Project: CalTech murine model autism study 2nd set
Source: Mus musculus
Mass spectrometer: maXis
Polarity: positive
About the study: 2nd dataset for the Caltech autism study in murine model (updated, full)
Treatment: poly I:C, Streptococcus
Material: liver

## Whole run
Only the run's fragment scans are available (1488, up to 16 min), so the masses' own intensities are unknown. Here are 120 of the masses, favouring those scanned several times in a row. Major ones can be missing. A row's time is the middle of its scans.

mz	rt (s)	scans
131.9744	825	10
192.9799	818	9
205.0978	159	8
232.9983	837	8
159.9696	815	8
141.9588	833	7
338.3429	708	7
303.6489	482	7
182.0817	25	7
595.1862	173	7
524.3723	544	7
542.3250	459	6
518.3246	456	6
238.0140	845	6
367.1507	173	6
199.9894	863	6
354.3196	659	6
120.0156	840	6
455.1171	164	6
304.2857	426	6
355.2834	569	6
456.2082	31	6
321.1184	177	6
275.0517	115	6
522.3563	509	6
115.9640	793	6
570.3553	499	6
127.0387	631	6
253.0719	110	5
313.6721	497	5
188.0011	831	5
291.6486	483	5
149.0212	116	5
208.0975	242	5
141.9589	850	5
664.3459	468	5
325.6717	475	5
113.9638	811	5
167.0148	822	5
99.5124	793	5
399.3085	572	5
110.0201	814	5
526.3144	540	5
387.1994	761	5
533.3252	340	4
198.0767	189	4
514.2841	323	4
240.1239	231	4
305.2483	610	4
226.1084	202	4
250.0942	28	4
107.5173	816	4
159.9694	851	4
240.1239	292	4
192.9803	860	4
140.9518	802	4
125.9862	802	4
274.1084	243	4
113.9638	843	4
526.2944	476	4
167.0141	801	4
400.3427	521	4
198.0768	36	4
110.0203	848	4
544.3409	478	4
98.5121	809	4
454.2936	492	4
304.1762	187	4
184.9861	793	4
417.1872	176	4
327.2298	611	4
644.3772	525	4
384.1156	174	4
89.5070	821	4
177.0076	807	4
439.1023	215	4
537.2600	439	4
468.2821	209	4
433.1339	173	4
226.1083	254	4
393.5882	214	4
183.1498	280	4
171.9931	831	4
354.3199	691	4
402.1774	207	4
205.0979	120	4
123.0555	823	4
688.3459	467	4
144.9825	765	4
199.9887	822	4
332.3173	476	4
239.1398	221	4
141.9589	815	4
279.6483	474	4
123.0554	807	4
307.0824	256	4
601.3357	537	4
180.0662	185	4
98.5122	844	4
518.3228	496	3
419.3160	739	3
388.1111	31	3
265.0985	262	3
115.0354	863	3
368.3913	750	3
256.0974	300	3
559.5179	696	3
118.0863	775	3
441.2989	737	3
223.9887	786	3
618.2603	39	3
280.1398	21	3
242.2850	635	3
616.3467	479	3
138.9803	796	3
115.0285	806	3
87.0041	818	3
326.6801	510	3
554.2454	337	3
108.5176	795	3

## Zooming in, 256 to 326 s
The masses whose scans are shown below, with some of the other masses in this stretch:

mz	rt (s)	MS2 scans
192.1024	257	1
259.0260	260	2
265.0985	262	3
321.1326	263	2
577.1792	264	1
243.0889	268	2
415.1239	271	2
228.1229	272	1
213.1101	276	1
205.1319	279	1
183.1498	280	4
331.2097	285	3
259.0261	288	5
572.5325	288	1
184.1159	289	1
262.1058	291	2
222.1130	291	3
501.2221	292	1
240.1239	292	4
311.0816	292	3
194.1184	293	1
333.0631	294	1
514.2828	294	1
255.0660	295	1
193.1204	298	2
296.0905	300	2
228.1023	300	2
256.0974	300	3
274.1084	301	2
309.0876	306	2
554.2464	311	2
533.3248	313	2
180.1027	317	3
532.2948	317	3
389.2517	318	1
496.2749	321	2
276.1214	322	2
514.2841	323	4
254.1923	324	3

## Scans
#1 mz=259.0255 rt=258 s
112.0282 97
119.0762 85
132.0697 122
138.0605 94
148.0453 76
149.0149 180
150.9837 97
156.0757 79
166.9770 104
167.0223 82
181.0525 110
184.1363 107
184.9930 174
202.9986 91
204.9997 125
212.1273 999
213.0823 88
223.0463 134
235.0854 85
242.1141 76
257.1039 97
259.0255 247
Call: Tentative composition C13H8ClN2O2+. A better scan would help confirm this. Some main peaks are unassigned, so the spectrum may be mixed.

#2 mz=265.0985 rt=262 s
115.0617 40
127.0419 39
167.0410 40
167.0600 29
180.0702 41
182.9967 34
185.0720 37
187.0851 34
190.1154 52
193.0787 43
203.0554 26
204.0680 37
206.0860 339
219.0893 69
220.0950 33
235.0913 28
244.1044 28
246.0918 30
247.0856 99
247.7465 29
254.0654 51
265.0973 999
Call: The ion is C16H13N2O2+. A better scan would help confirm this.

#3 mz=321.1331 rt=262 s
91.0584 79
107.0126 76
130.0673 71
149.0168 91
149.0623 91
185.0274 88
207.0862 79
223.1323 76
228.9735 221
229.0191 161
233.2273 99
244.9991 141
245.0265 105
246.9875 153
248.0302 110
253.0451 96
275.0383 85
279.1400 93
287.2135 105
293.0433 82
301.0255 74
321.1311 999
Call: Tentative composition C15H22NaO6+. This ion alone may not settle the call.

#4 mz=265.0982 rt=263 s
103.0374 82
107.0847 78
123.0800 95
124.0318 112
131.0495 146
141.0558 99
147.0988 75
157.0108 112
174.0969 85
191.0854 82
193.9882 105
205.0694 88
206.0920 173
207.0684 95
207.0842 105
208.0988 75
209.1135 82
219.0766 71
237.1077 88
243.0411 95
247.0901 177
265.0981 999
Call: The ion is C16H13N2O2+. A better scan would help confirm this.

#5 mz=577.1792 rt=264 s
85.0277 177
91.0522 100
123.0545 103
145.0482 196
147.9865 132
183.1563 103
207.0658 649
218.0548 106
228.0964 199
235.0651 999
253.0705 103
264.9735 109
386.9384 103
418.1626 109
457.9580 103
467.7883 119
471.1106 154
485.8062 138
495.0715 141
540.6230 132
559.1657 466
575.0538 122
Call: Neutral losses: C12H20O10 to 253.0705. Candidate ion formulas, none certain: C28H30N2NaO10+, score 0.10. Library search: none.

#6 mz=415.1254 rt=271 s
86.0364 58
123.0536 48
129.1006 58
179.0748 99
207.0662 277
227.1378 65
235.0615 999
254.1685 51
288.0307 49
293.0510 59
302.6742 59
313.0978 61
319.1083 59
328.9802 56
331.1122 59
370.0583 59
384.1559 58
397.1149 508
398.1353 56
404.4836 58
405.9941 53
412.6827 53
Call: Neutral losses: H2O to 397.1149, C6H12O6 to 235.0615. Formula: undetermined. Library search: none.

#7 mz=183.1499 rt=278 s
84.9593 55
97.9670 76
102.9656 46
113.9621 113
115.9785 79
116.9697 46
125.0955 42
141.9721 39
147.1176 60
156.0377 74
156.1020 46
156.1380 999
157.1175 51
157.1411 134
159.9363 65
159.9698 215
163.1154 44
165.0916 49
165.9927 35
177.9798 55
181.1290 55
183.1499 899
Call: Likely formula C10H18N2O ([M+H]+, ion C10H19N2O+). A better scan would help confirm this. (p = 0.91).
Peak assignments:
125.0955 = C8H13O+ (loss of C2H6N2)
156.1380 = C9H18NO+ (loss of HCN)
183.1499 = precursor

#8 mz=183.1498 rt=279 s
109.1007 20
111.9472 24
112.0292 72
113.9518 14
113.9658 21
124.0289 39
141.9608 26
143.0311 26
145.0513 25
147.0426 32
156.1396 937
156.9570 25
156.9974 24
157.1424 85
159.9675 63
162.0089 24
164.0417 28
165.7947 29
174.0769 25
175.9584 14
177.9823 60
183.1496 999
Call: Likely formula C10H18N2O ([M+H]+, ion C10H19N2O+). A better scan would help confirm this. (p = 0.91).
Peak assignments:
156.1396 = C9H18NO+ (loss of HCN)
183.1496 = precursor

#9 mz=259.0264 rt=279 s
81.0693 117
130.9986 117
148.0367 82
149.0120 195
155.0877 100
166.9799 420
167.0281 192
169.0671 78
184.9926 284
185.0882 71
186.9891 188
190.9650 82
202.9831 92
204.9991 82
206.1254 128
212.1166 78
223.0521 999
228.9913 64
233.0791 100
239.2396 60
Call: Reads as iron adduct ion (FeC9H15O5+). A better scan would help confirm this. (p = 0.74)

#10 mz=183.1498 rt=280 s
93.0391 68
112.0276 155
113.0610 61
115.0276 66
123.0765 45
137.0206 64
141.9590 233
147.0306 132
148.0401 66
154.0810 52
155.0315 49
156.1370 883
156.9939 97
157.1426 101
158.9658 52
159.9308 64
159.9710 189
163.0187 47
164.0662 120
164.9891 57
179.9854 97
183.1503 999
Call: The ion is C10H19N2O+. A better scan would help confirm this.

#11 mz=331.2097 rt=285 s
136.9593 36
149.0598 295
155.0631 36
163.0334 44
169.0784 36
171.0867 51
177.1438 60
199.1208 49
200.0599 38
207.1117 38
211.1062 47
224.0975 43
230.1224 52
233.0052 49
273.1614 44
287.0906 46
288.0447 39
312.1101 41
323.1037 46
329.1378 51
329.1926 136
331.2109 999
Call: By mass alone: 171.0867 C6H11N4O2+. Formula: undetermined. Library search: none.

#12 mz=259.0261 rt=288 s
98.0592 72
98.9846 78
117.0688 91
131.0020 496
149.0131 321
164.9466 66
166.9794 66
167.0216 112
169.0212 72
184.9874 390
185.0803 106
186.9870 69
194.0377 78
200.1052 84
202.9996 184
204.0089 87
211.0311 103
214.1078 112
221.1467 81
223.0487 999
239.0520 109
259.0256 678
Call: Reads as iron adduct ion (FeC9H15O5+). A better scan would help confirm this. (p = 0.78)

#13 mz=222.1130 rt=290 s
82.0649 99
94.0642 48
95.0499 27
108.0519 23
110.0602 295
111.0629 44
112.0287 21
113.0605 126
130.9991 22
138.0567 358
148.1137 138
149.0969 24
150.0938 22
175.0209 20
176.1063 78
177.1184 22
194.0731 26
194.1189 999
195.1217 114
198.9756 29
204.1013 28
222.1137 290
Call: Likely formula C12H15NO3 ([M+H]+, ion C12H16NO3+). (p = 0.78).
Peak assignments:
82.0649 = C5H8N+
94.0642 = C6H8N+
110.0602 = C6H8NO+
113.0605 = C6H9O2+
176.1063 = C11H14NO+ (loss of CH2O2)
194.1189 = C11H16NO2+ (loss of CO)
222.1137 = precursor

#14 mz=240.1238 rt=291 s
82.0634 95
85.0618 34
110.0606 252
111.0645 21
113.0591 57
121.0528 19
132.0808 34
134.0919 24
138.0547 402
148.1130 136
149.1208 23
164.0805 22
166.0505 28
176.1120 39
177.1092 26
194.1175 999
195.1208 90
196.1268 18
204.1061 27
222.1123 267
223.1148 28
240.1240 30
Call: Likely formula C12H17NO4 ([M+H]+, ion C12H18NO4+). (p = 0.96).
Peak assignments:
110.0606 = C6H8NO+
113.0591 = C6H9O2+
138.0547 = C7H8NO2+
148.1130 = C10H14N+ (loss of C2H4O4)
194.1175 = C11H16NO2+ (loss of CH2O2)
222.1123 = C12H16NO3+ (loss of H2O)
240.1240 = precursor

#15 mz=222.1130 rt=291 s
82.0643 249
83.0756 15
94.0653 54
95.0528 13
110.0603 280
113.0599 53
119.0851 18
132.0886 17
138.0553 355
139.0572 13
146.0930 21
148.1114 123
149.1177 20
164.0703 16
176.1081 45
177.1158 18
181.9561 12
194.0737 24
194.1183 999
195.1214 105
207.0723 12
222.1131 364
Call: Appears at about the same time as scan 14, and together they fit one molecule, C12H17NO4, as [M+H]+ there and [M+H-H2O]+ here. That would make the ion C12H16NO3+.
Peak assignments:
82.0643 = C5H8N+
94.0653 = C6H8N+
110.0603 = C6H8NO+
113.0599 = C6H9O2+
138.0553 = C7H8NO2+ (loss of C5H8O)
148.1114 = C10H14N+ (loss of C2H2O3)
176.1081 = C11H14NO+ (loss of CH2O2)
194.1183 = C11H16NO2+ (loss of CO)
222.1131 = precursor

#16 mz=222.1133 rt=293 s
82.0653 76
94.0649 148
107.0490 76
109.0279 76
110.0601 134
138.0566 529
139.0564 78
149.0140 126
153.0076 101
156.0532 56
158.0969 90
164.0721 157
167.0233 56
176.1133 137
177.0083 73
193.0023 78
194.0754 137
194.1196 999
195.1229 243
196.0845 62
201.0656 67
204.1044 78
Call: Elutes with scan 14, and together they fit one molecule, C12H17NO4, as [M+H]+ there and [M+H-H2O]+ here. The ion is then C12H16NO3+.

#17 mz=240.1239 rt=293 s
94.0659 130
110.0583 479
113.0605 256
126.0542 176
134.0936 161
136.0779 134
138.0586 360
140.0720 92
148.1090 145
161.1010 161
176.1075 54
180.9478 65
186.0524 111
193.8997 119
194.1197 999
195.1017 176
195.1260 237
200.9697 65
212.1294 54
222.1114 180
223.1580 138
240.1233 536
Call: The ion is C12H18NO4+. A better scan would help confirm this.

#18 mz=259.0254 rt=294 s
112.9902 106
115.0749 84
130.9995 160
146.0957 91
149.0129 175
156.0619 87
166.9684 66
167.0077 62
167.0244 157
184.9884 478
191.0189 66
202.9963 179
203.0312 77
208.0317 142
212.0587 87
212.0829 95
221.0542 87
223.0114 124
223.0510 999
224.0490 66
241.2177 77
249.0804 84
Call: Reads as iron adduct ion (FeC9H15O5+). A better scan would help confirm this. (p = 0.62)

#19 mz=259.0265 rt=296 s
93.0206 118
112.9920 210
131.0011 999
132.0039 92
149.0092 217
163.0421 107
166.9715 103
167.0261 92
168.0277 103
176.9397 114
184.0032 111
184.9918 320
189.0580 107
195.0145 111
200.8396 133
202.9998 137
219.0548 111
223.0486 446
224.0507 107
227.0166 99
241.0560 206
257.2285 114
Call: Reads as iron adduct ion (FeC9H15O5+). A better scan would help confirm this. (p = 0.65)

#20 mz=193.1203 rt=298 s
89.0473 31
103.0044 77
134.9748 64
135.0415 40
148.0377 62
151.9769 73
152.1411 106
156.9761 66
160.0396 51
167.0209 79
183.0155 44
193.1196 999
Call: The ion is C10H18NaO2+. This ion alone may not settle the call.

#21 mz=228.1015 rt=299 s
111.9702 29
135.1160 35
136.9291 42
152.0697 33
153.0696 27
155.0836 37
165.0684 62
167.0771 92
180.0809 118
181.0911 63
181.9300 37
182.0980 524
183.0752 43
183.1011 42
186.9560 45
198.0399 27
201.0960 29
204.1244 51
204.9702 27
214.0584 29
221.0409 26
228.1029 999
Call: The ion is C14H14NO2+. A better scan would help confirm this. (p = 0.97).
Peak assignments:
152.0697 = C8H10NO2+ (loss of C6H4)
153.0696 = C12H9+ (loss of C2H5NO2)
180.0809 = C13H10N+ (loss of CH4O2)
182.0980 = C13H12N+ (loss of CH2O2)
228.1029 = precursor

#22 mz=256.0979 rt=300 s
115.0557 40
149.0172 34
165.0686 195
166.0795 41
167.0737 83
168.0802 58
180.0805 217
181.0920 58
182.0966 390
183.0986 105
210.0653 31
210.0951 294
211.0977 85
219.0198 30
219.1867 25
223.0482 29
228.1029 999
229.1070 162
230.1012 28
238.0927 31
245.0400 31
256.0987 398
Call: Likely formula C15H13NO3 ([M+H]+, ion C15H14NO3+). A better scan would help confirm this. (p = 0.75).
Peak assignments:
168.0802 = C12H10N+ (loss of C3H4O3)
180.0805 = C13H10N+ (loss of C2H4O3)
182.0966 = C13H12N+ (loss of C2H2O3)
228.1029 = C14H14NO2+ (loss of CO)
256.0987 = precursor

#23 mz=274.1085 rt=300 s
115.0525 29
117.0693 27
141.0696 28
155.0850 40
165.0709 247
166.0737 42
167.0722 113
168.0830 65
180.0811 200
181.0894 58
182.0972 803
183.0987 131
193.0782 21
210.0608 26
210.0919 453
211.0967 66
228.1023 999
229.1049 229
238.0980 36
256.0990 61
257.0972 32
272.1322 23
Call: Likely formula C15H15NO4 ([M+H]+, ion C15H16NO4+). (p = 0.94).
Peak assignments:
165.0709 = C13H9+
167.0722 = C12H9N+•
180.0811 = C13H10N+ (loss of C2H6O4)
182.0972 = C13H12N+ (loss of C2H4O4)
210.0919 = C14H12NO+ (loss of CH2O2 + H2O)
228.1023 = C14H14NO2+ (loss of CH2O2)
256.0990 = C15H14NO3+ (loss of H2O)

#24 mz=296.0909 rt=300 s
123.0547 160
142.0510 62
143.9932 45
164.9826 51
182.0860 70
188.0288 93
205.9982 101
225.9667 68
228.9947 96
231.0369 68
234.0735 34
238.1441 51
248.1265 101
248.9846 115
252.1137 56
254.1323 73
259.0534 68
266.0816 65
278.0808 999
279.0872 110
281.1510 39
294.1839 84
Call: Elutes with scan 23, and together they fit one molecule, C15H15NO4, as [M+H]+ there and [M+Na]+ here. Without that clue: Neutral losses: H2O to 278.0808. Candidate ion formulas, none certain: C9H18N3O6S+, score 0.24. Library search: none.

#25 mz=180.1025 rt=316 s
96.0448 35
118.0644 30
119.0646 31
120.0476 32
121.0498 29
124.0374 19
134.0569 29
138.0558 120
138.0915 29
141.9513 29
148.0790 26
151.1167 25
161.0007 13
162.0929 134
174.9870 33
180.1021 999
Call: Likely formula C10H13NO2 ([M+H]+, ion C10H14NO2+). (p = 0.96).
Peak assignments:
96.0448 = C5H6NO+ (loss of C5H8O)
118.0644 = C8H8N+ (loss of C2H6O2)
138.0558 = C7H8NO2+ (loss of C3H6)
138.0915 = C8H12NO+ (loss of C2H2O)
162.0929 = C10H12NO+ (loss of H2O)
180.1021 = precursor

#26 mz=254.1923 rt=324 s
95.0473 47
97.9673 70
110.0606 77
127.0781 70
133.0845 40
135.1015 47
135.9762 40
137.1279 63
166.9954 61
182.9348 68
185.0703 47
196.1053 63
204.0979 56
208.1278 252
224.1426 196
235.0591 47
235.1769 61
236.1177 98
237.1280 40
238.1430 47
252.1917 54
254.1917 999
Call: Tentative composition C18H24N+. A better scan would help confirm this.

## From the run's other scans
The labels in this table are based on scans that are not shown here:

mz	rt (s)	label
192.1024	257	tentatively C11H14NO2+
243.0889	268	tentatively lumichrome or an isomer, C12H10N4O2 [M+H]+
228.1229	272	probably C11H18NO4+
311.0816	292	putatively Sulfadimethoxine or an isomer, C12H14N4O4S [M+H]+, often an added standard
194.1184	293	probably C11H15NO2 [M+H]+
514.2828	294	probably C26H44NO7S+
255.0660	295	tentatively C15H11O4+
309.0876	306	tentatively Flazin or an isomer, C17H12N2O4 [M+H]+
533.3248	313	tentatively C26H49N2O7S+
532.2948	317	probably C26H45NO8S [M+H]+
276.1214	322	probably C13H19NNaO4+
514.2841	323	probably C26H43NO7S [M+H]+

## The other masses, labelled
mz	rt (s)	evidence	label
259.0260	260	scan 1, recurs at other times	tentatively C13H8ClN2O2+ (the spectrum may be mixed) (perhaps background, or a peak's tail)
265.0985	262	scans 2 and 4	probably C16H13N2O2+
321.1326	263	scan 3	tentatively C15H22NaO6+
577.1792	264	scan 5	unassigned
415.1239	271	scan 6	unassigned
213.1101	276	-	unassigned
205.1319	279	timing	probably [M+Na]+ of the molecule that gives 183.1498 (C10H18N2O)
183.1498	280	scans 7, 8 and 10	probably C10H18N2O [M+H]+
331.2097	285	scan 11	unassigned
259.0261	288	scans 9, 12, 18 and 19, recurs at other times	probably an iron adduct ion (perhaps background, or a peak's tail)
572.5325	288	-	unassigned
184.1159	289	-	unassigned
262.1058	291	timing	probably [M+Na]+ of the molecule that gives 240.1239 (C12H17NO4)
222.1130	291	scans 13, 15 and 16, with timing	probably [M+H-H2O]+ of the molecule that gives 240.1239 (C12H17NO4)
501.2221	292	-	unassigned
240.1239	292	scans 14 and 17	probably C12H17NO4 [M+H]+
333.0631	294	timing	probably [M+Na]+ of the molecule that gives 311.0816 (putatively Sulfadimethoxine or an isomer), often an added standard
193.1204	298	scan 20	probably C10H18NaO2+
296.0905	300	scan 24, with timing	probably [M+Na]+ of the molecule that gives 274.1084 (C15H15NO4)
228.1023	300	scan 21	probably C14H14NO2+
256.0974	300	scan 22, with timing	probably [M+H-H2O]+ of the molecule that gives 274.1084 (C15H15NO4)
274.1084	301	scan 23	probably C15H15NO4 [M+H]+
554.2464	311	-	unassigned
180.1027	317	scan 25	probably C10H13NO2 [M+H]+
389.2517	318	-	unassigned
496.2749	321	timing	probably [M+H-H2O]+ of the molecule that gives 514.2841 (C26H43NO7S)
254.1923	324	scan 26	tentatively C18H24N+

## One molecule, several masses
- At 280 s, 2 masses probably come from one molecule, C10H18N2O: 183.1498 [M+H]+ and 205.1319 [M+Na]+.
- At 292 s, 3 masses probably come from one molecule, C12H17NO4: 240.1239 [M+H]+, 262.1058 [M+Na]+ and 222.1130 [M+H-H2O]+.
- At 292 s, 2 masses probably come from one molecule, putatively Sulfadimethoxine or an isomer (C12H14N4O4S), often an added standard: 311.0816 [M+H]+ and 333.0631 [M+Na]+.
- At 301 s, 3 masses probably come from one molecule, C15H15NO4: 274.1084 [M+H]+, 296.0905 [M+Na]+ and 256.0974 [M+H-H2O]+.
- At 323 s, 2 masses probably come from one molecule, C26H43NO7S: 514.2841 [M+H]+ and 496.2749 [M+H-H2O]+.